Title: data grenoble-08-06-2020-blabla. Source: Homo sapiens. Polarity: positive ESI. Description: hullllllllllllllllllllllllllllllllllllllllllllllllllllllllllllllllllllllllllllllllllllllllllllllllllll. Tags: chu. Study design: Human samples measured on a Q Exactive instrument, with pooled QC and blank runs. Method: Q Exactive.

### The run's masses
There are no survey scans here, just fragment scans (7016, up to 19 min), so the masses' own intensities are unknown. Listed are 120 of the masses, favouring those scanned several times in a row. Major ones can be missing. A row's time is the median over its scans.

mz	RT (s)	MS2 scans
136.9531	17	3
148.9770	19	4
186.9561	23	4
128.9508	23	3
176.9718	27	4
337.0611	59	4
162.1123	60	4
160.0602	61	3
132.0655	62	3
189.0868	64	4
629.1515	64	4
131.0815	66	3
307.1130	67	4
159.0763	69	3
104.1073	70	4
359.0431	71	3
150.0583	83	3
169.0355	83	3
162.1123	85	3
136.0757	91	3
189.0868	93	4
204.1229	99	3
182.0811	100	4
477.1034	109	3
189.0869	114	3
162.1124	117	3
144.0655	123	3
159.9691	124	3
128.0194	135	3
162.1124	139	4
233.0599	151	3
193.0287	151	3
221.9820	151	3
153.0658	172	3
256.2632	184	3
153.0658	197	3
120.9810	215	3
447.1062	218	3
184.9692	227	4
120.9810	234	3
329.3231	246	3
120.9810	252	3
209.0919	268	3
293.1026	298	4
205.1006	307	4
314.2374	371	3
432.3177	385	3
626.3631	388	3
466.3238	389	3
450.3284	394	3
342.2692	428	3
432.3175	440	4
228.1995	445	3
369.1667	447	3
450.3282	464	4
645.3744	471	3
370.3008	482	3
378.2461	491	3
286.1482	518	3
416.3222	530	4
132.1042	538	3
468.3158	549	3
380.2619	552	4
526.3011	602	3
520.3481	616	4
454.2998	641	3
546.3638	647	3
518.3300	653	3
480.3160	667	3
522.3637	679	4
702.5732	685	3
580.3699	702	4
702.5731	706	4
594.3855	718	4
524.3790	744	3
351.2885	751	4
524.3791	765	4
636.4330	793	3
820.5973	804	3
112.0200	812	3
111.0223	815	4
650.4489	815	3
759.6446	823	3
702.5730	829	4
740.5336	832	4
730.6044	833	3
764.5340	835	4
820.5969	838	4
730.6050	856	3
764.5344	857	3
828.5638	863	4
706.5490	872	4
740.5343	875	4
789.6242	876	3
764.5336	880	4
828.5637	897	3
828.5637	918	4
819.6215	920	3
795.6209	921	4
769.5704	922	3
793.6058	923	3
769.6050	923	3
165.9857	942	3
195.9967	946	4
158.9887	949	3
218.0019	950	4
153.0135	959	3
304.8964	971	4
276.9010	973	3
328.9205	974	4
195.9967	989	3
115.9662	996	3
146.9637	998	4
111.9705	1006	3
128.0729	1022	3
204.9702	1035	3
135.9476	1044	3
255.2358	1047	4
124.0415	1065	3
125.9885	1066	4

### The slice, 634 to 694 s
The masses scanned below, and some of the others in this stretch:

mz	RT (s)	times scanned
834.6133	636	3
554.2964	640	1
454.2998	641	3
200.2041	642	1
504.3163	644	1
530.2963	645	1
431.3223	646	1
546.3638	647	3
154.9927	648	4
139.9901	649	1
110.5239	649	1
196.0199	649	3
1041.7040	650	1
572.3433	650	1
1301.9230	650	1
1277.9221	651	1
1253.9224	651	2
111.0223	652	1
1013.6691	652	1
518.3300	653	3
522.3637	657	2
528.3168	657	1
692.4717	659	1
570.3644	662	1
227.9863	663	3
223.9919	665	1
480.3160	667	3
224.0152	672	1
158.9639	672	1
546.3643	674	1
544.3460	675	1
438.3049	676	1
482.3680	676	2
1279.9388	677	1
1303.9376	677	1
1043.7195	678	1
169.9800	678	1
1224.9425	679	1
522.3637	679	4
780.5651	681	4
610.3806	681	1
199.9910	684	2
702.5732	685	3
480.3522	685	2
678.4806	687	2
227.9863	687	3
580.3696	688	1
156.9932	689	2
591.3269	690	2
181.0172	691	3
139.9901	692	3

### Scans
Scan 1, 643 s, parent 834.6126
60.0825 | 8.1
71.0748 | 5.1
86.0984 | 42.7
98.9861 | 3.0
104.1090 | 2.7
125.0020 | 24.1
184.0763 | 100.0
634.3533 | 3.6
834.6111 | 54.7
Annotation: The ion is C47H90KNO6P+. Another ion of the same compound would help confirm this.
Peak formulas, by exact mass:
184.0763 C12H10NO+
834.6111 C47H90KNO6P+ precursor

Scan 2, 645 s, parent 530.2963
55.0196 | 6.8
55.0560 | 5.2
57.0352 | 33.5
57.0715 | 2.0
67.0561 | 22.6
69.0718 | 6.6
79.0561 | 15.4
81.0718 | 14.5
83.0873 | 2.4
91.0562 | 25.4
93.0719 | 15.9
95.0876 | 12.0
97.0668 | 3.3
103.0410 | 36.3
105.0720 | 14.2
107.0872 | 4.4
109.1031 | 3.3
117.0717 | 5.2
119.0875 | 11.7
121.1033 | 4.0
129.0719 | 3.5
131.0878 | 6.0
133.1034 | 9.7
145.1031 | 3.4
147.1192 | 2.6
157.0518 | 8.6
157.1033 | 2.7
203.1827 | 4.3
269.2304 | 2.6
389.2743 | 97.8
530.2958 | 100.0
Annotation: Ion formula probably C27H40N5O6+. The call may need more than this one scan.

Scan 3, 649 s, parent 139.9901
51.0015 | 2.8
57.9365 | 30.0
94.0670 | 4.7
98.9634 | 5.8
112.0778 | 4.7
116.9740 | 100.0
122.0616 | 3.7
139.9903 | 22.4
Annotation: Reads as inorganic or metal-containing ion.

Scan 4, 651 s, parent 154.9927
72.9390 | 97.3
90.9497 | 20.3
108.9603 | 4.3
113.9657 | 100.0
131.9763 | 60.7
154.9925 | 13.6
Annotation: Reads as inorganic or metal-containing ion.

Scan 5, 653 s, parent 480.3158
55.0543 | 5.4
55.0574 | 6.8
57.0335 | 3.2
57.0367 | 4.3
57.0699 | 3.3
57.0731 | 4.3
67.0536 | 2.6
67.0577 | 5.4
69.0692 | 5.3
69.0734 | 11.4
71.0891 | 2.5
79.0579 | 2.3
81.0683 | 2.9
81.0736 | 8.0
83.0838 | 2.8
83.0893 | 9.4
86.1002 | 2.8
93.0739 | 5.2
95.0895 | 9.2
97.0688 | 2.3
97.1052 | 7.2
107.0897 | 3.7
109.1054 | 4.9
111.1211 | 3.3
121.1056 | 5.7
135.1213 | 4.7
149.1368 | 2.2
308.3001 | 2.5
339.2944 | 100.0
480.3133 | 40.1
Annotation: Ion formula probably C23H46NO9+. The call may need more than this one scan.

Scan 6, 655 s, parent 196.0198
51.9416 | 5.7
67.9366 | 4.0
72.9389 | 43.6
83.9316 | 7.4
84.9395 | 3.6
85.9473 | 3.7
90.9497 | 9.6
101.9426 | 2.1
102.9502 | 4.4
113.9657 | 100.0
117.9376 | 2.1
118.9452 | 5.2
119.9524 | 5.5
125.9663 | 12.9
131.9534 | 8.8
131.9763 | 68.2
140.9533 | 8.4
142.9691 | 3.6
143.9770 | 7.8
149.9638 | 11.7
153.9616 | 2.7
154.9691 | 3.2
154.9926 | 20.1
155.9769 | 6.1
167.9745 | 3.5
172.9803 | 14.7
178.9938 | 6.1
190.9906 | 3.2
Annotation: Reads as inorganic or metal-containing ion.

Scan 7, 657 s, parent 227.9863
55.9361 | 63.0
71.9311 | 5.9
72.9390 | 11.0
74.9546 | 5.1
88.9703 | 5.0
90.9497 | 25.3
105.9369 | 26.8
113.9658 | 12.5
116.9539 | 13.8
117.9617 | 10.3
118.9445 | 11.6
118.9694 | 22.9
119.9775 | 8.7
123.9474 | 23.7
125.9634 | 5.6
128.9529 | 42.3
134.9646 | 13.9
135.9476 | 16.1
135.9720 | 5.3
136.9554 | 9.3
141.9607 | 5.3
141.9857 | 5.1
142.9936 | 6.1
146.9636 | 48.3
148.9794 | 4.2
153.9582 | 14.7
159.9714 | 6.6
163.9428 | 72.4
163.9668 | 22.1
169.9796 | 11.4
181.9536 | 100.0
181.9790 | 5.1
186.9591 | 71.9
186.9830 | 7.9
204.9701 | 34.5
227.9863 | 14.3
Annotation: Reads as inorganic or metal-containing ion.

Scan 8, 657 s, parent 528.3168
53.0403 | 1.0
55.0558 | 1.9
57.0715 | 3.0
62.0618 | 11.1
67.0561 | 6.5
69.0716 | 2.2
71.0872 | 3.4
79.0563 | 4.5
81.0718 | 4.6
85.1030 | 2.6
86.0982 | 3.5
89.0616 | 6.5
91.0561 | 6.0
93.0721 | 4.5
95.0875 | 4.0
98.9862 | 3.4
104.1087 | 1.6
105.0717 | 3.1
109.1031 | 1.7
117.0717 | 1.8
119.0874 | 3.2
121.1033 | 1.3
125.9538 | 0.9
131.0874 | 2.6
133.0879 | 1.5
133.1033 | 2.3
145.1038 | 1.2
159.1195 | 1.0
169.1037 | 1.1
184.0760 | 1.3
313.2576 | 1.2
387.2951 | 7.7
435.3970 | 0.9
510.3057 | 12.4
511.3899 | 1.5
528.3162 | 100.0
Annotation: Ion formula probably C27H46NO9+. The call may need more than this one scan.

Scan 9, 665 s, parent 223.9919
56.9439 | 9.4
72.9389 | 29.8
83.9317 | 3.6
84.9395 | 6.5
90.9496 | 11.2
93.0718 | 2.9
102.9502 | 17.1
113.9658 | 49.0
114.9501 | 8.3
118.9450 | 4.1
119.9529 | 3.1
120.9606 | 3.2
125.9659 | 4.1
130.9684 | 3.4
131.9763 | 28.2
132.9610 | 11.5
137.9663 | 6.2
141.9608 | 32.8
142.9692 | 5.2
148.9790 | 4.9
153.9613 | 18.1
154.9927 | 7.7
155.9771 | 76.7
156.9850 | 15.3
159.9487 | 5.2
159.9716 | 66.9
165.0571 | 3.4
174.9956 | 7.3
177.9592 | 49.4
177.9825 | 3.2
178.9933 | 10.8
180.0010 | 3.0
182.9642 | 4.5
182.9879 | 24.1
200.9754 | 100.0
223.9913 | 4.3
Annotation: Reads as inorganic or metal-containing ion.

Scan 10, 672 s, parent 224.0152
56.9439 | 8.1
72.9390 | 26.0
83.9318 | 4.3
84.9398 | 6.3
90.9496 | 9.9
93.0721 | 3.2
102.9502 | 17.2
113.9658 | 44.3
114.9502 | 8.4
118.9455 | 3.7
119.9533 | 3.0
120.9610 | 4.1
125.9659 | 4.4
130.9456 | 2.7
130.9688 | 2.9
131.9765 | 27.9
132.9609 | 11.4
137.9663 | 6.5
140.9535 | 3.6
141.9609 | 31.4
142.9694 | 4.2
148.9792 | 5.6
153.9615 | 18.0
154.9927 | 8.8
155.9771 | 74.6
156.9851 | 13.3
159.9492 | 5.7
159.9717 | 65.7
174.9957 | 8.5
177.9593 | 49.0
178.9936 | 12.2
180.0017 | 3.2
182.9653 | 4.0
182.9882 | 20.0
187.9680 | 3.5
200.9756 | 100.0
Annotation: Reads as inorganic or metal-containing ion.

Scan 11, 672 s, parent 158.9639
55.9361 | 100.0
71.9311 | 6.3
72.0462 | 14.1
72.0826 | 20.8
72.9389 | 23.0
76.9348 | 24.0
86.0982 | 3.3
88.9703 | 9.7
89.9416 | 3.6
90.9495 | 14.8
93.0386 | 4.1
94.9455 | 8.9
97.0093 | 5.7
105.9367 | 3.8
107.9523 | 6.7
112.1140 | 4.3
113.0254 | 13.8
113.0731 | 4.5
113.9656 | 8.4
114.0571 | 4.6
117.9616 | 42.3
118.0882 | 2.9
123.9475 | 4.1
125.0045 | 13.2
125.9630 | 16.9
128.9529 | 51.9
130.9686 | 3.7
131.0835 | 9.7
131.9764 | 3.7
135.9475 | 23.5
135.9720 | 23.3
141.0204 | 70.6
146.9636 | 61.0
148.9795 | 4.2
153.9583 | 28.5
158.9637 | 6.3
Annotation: Reads as salt cluster ion.

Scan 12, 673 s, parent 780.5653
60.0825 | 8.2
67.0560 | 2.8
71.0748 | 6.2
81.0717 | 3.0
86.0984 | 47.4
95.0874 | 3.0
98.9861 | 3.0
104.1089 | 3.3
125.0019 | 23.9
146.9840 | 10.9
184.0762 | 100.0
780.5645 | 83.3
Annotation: Ion formula probably C43H84KNO6P+. Another ion of the same compound would help confirm this.
Peak formulas, by exact mass:
184.0762 C12H10NO+
780.5645 C43H84KNO6P+ precursor

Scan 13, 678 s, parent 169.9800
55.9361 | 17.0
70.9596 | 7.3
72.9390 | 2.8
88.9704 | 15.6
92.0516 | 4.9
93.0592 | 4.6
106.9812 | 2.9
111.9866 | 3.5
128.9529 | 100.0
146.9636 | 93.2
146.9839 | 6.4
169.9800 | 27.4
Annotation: Reads as inorganic or metal-containing ion.

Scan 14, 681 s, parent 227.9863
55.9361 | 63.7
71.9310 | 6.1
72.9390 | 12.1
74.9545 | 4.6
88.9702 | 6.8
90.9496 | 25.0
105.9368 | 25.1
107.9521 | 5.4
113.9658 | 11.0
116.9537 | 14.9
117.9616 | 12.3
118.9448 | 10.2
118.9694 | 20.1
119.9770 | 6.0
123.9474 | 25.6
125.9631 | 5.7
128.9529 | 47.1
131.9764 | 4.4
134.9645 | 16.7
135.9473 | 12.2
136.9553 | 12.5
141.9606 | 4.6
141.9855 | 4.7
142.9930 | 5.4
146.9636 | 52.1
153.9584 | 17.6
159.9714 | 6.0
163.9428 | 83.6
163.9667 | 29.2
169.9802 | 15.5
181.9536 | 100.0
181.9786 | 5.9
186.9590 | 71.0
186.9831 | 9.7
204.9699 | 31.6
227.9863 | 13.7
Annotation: Reads as inorganic or metal-containing ion.

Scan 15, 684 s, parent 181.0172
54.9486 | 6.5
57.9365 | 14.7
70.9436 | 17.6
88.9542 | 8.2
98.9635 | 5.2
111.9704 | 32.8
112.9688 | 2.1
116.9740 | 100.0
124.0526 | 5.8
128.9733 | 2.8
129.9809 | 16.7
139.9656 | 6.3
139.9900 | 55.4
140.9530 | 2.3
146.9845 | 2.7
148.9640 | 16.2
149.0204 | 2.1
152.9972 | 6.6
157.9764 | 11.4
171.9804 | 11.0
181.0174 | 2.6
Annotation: Reads as inorganic or metal-containing ion.

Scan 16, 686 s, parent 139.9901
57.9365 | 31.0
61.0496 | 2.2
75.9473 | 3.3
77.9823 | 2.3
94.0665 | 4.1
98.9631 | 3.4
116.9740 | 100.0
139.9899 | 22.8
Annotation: Reads as inorganic or metal-containing ion.

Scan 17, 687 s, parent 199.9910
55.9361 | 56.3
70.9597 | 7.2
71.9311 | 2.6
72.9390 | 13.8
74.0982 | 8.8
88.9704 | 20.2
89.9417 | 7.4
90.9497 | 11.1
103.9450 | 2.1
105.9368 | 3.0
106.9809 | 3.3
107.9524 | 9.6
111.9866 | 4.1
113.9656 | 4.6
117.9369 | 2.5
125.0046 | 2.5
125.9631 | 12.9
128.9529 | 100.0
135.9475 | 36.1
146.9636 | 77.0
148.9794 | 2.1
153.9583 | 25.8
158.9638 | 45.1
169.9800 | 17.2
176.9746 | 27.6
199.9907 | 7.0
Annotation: Reads as inorganic or metal-containing ion.

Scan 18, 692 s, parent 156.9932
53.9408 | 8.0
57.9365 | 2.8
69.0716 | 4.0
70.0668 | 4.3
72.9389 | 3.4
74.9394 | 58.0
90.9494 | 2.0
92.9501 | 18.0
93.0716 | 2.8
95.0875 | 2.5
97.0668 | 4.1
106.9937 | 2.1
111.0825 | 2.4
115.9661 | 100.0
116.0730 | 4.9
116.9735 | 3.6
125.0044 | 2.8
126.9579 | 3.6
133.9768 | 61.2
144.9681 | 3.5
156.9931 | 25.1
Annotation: Reads as inorganic or metal-containing ion.

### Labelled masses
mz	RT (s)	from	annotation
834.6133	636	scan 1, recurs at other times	probably C47H90KNO6P+ (perhaps background, or a peak's tail)
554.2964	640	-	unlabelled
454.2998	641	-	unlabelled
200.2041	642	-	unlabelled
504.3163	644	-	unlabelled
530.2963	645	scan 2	tentatively C27H40N5O6+
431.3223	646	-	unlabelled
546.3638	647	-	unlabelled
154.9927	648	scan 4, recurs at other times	probably an inorganic or metal-containing ion (perhaps background, or a peak's tail)
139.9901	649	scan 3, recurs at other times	probably an inorganic or metal-containing ion (perhaps background, or a peak's tail)
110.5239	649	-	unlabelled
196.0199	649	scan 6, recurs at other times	probably an inorganic or metal-containing ion (perhaps background, or a peak's tail)
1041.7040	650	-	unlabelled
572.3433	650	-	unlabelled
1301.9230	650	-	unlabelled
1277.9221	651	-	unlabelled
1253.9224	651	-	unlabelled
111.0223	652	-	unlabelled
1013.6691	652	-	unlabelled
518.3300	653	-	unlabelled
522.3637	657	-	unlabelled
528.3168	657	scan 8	tentatively C27H46NO9+
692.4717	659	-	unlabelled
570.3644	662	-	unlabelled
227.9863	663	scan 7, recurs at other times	probably an inorganic or metal-containing ion (perhaps background, or a peak's tail)
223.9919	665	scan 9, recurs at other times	probably an inorganic or metal-containing ion (perhaps background, or a peak's tail)
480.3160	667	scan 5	tentatively C23H46NO9+
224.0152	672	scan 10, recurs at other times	probably an inorganic or metal-containing ion (perhaps background, or a peak's tail)
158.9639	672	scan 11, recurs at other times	probably a salt cluster ion (perhaps background, or a peak's tail)
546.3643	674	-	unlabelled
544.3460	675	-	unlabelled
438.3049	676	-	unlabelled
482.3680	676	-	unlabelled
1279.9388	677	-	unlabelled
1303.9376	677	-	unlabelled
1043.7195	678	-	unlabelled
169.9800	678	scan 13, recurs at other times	probably an inorganic or metal-containing ion (perhaps background, or a peak's tail)
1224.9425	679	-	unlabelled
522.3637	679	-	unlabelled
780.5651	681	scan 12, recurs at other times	tentatively C43H84KNO6P+ (perhaps background, or a peak's tail)
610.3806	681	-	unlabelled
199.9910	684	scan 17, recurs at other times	probably an inorganic or metal-containing ion (perhaps background, or a peak's tail)
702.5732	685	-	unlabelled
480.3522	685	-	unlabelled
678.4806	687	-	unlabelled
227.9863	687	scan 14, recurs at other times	probably an inorganic or metal-containing ion (perhaps background, or a peak's tail)
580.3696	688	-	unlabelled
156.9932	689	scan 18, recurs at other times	probably an inorganic or metal-containing ion (perhaps background, or a peak's tail)
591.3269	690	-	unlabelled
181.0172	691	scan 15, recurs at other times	probably an inorganic or metal-containing ion (perhaps background, or a peak's tail)
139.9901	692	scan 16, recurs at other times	probably an inorganic or metal-containing ion (perhaps background, or a peak's tail)